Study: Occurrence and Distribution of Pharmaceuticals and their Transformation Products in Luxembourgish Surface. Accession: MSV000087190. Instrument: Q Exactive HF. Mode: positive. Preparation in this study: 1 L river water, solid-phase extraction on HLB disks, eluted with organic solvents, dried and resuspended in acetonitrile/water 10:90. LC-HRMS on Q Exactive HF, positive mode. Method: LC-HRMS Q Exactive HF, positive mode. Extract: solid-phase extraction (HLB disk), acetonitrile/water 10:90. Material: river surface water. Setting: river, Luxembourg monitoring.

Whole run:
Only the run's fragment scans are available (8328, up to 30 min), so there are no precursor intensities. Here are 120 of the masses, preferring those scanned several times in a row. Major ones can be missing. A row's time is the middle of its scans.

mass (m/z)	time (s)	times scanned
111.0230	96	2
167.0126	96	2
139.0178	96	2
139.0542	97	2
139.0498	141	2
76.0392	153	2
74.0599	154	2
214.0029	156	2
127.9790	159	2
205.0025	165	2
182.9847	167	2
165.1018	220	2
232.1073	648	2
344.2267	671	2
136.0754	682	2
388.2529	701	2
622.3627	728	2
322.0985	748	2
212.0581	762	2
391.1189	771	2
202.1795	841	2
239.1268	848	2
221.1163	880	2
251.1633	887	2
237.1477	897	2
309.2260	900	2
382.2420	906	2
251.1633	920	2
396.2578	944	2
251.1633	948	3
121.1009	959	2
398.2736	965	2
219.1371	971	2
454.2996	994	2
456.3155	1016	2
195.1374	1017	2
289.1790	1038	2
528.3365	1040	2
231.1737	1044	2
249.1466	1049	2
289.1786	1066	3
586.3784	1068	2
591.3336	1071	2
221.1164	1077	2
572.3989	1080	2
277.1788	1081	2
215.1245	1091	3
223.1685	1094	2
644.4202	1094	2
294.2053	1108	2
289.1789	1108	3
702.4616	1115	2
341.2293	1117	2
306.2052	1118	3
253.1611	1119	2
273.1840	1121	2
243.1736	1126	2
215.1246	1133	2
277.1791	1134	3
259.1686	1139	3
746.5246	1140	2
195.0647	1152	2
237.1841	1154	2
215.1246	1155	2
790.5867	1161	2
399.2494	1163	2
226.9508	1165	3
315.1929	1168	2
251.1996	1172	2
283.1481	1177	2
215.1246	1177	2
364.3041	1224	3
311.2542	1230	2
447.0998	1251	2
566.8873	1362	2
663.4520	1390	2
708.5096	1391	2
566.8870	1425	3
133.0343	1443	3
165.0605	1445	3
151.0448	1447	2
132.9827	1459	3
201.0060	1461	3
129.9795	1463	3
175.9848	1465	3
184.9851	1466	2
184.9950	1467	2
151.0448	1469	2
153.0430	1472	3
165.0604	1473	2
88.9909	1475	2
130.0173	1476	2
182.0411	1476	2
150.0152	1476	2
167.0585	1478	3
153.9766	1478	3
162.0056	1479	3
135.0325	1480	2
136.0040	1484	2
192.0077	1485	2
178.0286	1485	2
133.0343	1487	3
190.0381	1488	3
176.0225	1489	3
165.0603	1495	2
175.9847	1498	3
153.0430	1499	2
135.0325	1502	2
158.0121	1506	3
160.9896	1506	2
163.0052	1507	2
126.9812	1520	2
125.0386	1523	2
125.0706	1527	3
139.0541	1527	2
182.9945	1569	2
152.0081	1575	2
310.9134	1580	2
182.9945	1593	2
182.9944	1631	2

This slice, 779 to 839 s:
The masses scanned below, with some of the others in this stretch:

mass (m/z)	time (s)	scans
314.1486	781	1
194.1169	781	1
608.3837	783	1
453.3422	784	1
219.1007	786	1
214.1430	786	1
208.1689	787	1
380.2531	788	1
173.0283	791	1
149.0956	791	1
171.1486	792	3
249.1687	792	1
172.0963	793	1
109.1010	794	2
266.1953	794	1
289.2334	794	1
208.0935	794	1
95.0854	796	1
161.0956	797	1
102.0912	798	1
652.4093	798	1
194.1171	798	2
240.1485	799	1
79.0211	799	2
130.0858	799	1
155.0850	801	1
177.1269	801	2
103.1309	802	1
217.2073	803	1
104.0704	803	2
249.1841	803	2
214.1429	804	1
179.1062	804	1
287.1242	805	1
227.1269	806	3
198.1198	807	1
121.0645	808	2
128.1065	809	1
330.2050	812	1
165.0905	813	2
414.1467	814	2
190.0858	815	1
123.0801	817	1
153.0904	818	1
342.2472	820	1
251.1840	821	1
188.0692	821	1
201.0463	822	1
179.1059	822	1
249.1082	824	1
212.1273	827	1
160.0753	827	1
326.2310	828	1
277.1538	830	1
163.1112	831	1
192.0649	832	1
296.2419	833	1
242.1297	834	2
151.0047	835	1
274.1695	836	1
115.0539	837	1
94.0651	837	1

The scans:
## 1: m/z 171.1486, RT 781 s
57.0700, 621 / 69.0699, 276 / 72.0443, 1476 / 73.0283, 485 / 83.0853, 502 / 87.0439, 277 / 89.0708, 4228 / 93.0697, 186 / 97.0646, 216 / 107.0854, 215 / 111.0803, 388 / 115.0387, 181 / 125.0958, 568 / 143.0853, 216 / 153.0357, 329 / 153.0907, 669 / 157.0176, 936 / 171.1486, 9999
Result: Tentatively 3-Cyclohexyl-1,1-dimethylurea, CN(C)C(=O)NC1CCCCC1 or a related isomer (C9H18N2O, [M+H]+). Estimated probability 0.57.
Possible structures for C9H18N2O [M+H]+ (probability):
3-Cyclohexyl-1,1-dimethylurea, CN(C)C(=O)NC1CCCCC1 0.29
none of these 0.71
Peak formulas, by exact mass:
57.0700 C4H9+
69.0699 C5H9+
72.0443 C3H6NO+
83.0853 C6H11+
89.0708 C3H9N2O+
93.0697 C7H9+
97.0646 C6H9O+
107.0854 C8H11+
111.0803 C7H11O+
125.0958 C8H13O+
171.1486 C9H19N2O+ precursor

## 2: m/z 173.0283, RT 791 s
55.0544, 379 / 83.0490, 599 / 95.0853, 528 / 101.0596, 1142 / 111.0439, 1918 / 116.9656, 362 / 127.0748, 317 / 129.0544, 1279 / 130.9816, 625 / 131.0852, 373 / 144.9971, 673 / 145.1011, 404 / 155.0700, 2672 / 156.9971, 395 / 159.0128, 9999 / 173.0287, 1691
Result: Small ions: 111.0439 C6H7O2+, 101.0596 C5H9O2+, 83.0490 C5H7O+. Formula: undetermined. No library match.

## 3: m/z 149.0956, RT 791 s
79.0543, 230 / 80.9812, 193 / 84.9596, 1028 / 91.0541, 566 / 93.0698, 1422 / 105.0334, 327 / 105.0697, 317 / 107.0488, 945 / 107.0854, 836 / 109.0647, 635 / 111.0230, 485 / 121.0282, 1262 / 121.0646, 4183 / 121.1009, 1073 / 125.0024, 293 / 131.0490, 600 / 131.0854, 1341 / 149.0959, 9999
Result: The ion is C10H13O+. Estimated probability 1.00.
Peak formulas, by exact mass:
79.0543 C6H7+
91.0541 C7H7+
93.0698 C7H9+
105.0334 C7H5O+
105.0697 C8H9+
107.0488 C7H7O+
107.0854 C8H11+
109.0647 C7H9O+
121.0646 C8H9O+
121.1009 C9H13+
131.0854 C10H11+
149.0959 C10H13O+ precursor

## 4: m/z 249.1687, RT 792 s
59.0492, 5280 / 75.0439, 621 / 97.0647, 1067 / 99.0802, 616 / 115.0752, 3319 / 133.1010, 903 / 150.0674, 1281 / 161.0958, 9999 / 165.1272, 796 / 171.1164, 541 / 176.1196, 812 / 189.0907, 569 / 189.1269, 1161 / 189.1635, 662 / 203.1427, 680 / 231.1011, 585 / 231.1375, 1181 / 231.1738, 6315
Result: Best ion formula, uncertain: C12H25O5+. This spectrum alone may not be enough to confirm it. Estimated probability 0.75.
Peak formulas, by exact mass:
59.0492 C3H7O+
75.0439 C3H7O2+
97.0647 C6H9O+
99.0802 C6H11O+
115.0752 C6H11O2+
133.1010 C10H13+
161.0958 C11H13O+
165.1272 C11H17O+

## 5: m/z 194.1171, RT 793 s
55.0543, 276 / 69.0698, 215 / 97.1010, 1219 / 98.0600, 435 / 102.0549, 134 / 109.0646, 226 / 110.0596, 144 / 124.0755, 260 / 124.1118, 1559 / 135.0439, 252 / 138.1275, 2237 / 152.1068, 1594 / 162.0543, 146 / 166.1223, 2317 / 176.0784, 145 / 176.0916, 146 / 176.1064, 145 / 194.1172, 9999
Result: The ion is C11H16NO2+. Estimated probability 0.92.
Peak formulas, by exact mass:
55.0543 C4H7+
69.0698 C5H9+
97.1010 C7H13+
98.0600 C5H8NO+
102.0549 C4H8NO2+
109.0646 C7H9O+
110.0596 C6H8NO+
124.0755 C7H10NO+
124.1118 C8H14N+
135.0439 C8H7O2+
138.1275 C9H16N+
152.1068 C9H14NO+
166.1223 C10H16NO+
176.1064 C11H14NO+
194.1172 C11H16NO2+ precursor

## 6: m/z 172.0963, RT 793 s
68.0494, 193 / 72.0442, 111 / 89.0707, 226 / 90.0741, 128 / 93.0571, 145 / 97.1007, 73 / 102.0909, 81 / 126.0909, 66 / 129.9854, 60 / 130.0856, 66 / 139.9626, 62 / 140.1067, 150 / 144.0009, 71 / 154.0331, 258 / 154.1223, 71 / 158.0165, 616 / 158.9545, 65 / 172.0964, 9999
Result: Best ion formula, uncertain: C8H14NO3+. This ion alone may not settle the call.

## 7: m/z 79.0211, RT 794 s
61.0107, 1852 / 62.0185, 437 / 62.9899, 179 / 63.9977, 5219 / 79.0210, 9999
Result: Dimethyl sulfoxide, C[S+](C)[O-]; C2H6OS, [M+H]+. No standard was run. Estimated probability 0.90.
Possible structures for C2H6OS [M+H]+ (probability):
Dimethyl sulfoxide, C[S+](C)[O-] 0.90
none of these 0.10
Peak formulas, by exact mass:
61.0107 C2H5S+
79.0210 C2H7OS+ precursor

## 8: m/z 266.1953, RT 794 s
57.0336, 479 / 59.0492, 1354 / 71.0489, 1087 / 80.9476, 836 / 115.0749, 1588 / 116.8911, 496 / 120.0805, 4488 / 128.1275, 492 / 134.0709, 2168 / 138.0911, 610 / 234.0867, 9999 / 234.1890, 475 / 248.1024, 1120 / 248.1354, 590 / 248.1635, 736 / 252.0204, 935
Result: Small ions: 134.0709 C7H8N3+, 120.0805 C8H10N+, 59.0492 C3H7O+. Commonly read as 120.0805 (phenylalanine immonium), though other structures fit. Formula: undetermined. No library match.

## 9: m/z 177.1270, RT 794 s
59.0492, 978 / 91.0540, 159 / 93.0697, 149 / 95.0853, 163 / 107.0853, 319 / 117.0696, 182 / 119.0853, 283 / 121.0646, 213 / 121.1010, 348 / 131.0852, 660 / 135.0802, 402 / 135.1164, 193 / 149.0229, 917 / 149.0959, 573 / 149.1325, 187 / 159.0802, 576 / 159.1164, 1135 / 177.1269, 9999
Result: The ion is C12H17O+. Estimated probability 1.00.
Peak formulas, by exact mass:
59.0492 C3H7O+
91.0540 C7H7+
93.0697 C7H9+
95.0853 C7H11+
107.0853 C8H11+
117.0696 C9H9+
119.0853 C9H11+
121.0646 C8H9O+
121.1010 C9H13+
131.0852 C10H11+
135.0802 C9H11O+
135.1164 C10H15+
149.0959 C10H13O+
149.1325 C11H17+
159.1164 C12H15+
177.1269 C12H17O+ precursor

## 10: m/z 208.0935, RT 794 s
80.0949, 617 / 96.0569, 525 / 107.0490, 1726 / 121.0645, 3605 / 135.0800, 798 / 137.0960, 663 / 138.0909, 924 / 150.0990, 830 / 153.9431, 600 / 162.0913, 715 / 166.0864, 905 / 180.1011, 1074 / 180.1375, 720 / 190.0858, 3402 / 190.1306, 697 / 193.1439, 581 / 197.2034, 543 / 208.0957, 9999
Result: Small ions: 137.0960 C9H13O+. Formula: undetermined. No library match.

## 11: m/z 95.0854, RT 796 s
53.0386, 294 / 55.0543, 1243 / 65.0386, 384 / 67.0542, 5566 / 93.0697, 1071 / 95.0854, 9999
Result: The ion is C7H11+. Estimated probability 1.00.
Peak formulas, by exact mass:
53.0386 C4H5+
55.0543 C4H7+
65.0386 C5H5+
67.0542 C5H7+
95.0854 C7H11+ precursor

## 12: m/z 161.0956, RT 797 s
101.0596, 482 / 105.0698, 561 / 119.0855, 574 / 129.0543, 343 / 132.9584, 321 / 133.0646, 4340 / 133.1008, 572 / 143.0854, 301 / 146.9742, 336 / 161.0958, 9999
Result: The ion is C11H13O+. Estimated probability 1.00.
Peak formulas, by exact mass:
105.0698 C8H9+
119.0855 C9H11+
133.0646 C9H9O+
133.1008 C10H13+
143.0854 C11H11+
161.0958 C11H13O+ precursor

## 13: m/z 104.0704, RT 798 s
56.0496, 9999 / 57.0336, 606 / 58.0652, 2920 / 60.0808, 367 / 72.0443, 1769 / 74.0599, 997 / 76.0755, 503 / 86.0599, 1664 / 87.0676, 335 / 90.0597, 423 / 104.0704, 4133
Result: The ion is C4H10NO2+. Estimated probability 1.00.
Peak formulas, by exact mass:
56.0496 C3H6N+
57.0336 C3H5O+
58.0652 C3H8N+
72.0443 C3H6NO+
74.0599 C3H8NO+
76.0755 C3H10NO+
86.0599 C4H8NO+
104.0704 C4H10NO2+ precursor

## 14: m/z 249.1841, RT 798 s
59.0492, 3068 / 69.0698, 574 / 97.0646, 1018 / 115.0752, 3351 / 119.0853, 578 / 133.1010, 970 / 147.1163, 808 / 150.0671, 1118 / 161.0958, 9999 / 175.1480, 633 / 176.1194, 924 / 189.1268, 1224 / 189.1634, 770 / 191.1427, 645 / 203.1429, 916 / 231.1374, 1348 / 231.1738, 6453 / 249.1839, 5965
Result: Best ion formula, uncertain: C16H25O2+. Estimated probability 0.86.
Peak formulas, by exact mass:
59.0492 C3H7O+
69.0698 C5H9+
97.0646 C6H9O+
115.0752 C6H11O2+
119.0853 C9H11+
133.1010 C10H13+
147.1163 C11H15+
150.0671 C9H10O2+•
161.0958 C11H13O+
175.1480 C13H19+
189.1268 C13H17O+
189.1634 C14H21+
191.1427 C13H19O+
203.1429 C14H19O+
231.1738 C16H23O+
249.1839 C16H25O2+ precursor

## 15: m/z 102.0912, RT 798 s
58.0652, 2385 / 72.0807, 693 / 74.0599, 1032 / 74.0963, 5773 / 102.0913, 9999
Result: The ion is C5H12NO+. Estimated probability 0.94.
Peak formulas, by exact mass:
58.0652 C3H8N+
72.0807 C4H10N+
74.0599 C3H8NO+
74.0963 C4H12N+
102.0913 C5H12NO+ precursor

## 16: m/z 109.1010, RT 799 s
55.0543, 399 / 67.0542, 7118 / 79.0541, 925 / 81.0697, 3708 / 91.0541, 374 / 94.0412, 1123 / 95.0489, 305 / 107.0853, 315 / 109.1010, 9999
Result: The ion is C8H13+. Estimated probability 1.00.
Peak formulas, by exact mass:
55.0543 C4H7+
67.0542 C5H7+
79.0541 C6H7+
81.0697 C6H9+
109.1010 C8H13+ precursor

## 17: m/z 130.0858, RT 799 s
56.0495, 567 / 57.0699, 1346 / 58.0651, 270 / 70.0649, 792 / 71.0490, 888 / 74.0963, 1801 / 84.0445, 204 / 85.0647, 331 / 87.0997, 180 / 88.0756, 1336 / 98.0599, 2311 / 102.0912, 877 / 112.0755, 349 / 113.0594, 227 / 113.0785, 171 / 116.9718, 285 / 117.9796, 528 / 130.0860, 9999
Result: The ion is C6H12NO2+. Estimated probability 1.00.
Peak formulas, by exact mass:
56.0495 C3H6N+
57.0699 C4H9+
58.0651 C3H8N+
70.0649 C4H8N+
71.0490 C4H7O+
74.0963 C4H12N+
84.0445 C4H6NO+
85.0647 C5H9O+
88.0756 C4H10NO+
98.0599 C5H8NO+
102.0912 C5H12NO+
112.0755 C6H10NO+
113.0594 C6H9O2+
130.0860 C6H12NO2+ precursor

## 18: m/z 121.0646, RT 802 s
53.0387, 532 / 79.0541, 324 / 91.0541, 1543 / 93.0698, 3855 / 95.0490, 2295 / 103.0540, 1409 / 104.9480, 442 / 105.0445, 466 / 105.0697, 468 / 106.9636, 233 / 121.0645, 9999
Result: The ion is C8H9O+. Estimated probability 1.00.
Peak formulas, by exact mass:
53.0387 C4H5+
79.0541 C6H7+
91.0541 C7H7+
93.0698 C7H9+
95.0490 C6H7O+
103.0540 C8H7+
121.0645 C8H9O+ precursor

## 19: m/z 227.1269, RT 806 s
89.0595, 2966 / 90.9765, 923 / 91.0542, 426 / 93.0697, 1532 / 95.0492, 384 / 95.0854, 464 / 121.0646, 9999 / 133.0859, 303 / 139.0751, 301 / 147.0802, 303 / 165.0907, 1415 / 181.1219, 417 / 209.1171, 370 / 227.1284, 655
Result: Best ion formula, uncertain: C12H19O4+. Estimated probability 0.82.
Peak formulas, by exact mass:
89.0595 C4H9O2+
91.0542 C7H7+
93.0697 C7H9+
95.0854 C7H11+
121.0646 C8H9O+
165.0907 C10H13O2+
181.1219 C11H17O2+
227.1284 C12H19O4+ precursor

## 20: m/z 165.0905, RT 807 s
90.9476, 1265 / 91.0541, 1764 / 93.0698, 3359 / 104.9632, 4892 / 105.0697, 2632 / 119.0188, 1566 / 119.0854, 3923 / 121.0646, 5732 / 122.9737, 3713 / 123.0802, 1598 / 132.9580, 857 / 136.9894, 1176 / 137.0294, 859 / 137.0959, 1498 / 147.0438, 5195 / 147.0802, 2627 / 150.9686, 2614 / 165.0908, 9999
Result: The ion is C10H13O2+. Estimated probability 0.99.
Peak formulas, by exact mass:
91.0541 C7H7+
93.0698 C7H9+
105.0697 C8H9+
119.0854 C9H11+
121.0646 C8H9O+
123.0802 C8H11O+
137.0959 C9H13O+
147.0802 C10H11O+
165.0908 C10H13O2+ precursor

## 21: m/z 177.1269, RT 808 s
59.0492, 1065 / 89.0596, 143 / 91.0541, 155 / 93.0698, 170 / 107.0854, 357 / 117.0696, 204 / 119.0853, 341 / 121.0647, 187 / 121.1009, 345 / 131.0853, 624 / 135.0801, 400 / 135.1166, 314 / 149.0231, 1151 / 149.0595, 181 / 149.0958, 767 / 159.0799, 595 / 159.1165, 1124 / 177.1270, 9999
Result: The ion is C12H17O+. Estimated probability 1.00.
Peak formulas, by exact mass:
59.0492 C3H7O+
91.0541 C7H7+
93.0698 C7H9+
107.0854 C8H11+
117.0696 C9H9+
119.0853 C9H11+
121.0647 C8H9O+
121.1009 C9H13+
131.0853 C10H11+
135.0801 C9H11O+
135.1166 C10H15+
149.0958 C10H13O+
159.1165 C12H15+
177.1270 C12H17O+ precursor

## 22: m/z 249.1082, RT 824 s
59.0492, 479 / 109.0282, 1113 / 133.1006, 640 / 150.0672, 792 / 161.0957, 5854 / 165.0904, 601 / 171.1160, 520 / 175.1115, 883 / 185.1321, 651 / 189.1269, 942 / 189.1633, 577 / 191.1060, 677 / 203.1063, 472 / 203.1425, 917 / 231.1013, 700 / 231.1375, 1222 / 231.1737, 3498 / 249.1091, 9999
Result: Best ion formula, uncertain: C12H18NaO4+. Estimated probability 0.59.
Peak formulas, by exact mass:
59.0492 C3H7O+
109.0282 C6H5O2+
133.1006 C10H13+
150.0672 C9H10O2+•
161.0957 C11H13O+
165.0904 C10H13O2+
175.1115 C12H15O+
191.1060 C12H15O2+
249.1091 C12H18NaO4+ precursor

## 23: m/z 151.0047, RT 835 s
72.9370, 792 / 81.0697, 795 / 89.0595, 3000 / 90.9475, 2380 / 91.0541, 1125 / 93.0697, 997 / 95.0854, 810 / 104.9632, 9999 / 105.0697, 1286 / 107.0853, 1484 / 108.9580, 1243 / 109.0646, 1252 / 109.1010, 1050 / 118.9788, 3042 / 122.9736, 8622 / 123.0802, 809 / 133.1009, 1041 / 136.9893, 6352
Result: Reads as inorganic or metal-containing ion. Estimated probability 0.80.

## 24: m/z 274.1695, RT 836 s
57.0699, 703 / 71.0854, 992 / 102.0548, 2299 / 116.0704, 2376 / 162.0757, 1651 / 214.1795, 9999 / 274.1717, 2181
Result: Small ions: 71.0854 C5H11+, 57.0699 C4H9+. Formula: undetermined. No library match.

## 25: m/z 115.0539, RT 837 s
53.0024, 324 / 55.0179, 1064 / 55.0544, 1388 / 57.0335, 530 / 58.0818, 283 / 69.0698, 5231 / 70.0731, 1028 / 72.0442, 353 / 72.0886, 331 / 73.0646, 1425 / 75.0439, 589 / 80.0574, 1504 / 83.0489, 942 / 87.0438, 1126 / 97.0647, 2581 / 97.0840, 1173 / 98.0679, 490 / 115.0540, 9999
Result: Best ion formula, uncertain: C9H7+. Possibly formed in the source.

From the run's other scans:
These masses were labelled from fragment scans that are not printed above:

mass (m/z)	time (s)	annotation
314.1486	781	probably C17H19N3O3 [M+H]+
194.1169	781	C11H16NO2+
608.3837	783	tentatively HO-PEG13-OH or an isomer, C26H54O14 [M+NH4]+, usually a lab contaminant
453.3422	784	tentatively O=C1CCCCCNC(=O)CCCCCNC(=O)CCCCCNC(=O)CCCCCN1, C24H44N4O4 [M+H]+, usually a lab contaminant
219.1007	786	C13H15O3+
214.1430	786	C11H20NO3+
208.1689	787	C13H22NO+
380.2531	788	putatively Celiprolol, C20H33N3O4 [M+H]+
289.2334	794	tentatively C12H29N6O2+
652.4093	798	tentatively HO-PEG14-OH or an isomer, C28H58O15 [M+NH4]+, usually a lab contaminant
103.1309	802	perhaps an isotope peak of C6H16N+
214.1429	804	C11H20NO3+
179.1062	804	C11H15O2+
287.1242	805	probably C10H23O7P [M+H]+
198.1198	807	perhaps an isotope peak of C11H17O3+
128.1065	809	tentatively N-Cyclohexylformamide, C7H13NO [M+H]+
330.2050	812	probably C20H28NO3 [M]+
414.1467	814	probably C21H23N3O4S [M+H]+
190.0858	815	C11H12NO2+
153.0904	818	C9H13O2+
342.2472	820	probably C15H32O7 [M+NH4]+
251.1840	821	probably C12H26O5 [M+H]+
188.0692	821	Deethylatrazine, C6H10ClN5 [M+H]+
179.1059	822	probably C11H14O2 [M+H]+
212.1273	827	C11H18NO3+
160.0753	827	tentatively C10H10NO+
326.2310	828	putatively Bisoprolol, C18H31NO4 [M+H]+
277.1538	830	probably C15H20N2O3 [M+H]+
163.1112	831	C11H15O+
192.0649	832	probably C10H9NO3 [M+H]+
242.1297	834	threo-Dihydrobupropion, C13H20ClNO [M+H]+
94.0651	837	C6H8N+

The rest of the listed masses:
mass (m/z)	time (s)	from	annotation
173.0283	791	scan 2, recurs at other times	unassigned (perhaps background, or a peak's tail)
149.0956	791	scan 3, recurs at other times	C10H13O+ (perhaps background, or a peak's tail)
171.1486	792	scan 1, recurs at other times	tentatively 3-Cyclohexyl-1,1-dimethylurea or an isomer, C9H18N2O [M+H]+ (perhaps background, or a peak's tail)
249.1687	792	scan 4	tentatively C12H25O5+
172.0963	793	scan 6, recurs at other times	tentatively C8H14NO3+ (perhaps background, or a peak's tail)
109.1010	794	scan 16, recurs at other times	C8H13+ (perhaps background, or a peak's tail)
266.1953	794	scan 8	unassigned
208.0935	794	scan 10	unassigned
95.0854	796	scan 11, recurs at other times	C7H11+ (perhaps background, or a peak's tail)
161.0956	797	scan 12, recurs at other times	C11H13O+ (perhaps background, or a peak's tail)
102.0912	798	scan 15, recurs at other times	C5H12NO+ (perhaps background, or a peak's tail)
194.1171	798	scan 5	C11H16NO2+
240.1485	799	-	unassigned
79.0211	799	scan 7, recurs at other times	Dimethyl sulfoxide, C2H6OS [M+H]+, usually a lab contaminant (perhaps background, or a peak's tail)
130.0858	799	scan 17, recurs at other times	C6H12NO2+ (perhaps background, or a peak's tail)
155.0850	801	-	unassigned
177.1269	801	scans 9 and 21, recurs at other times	C12H17O+ (perhaps background, or a peak's tail)
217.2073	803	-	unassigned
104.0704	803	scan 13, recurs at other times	C4H10NO2+ (perhaps background, or a peak's tail)
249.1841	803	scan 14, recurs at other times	tentatively C16H25O2+ (perhaps background, or a peak's tail)
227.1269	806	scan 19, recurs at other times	tentatively C12H19O4+ (perhaps background, or a peak's tail)
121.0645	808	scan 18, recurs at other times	C8H9O+ (perhaps background, or a peak's tail)
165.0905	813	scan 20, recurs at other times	C10H13O2+ (perhaps background, or a peak's tail)
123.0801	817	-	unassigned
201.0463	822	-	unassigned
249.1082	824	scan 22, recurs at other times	tentatively C12H18NaO4+ (perhaps background, or a peak's tail)
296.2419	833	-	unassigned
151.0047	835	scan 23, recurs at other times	probably an inorganic or metal-containing ion (perhaps background, or a peak's tail)
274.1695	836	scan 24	unassigned
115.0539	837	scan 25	tentatively C9H7+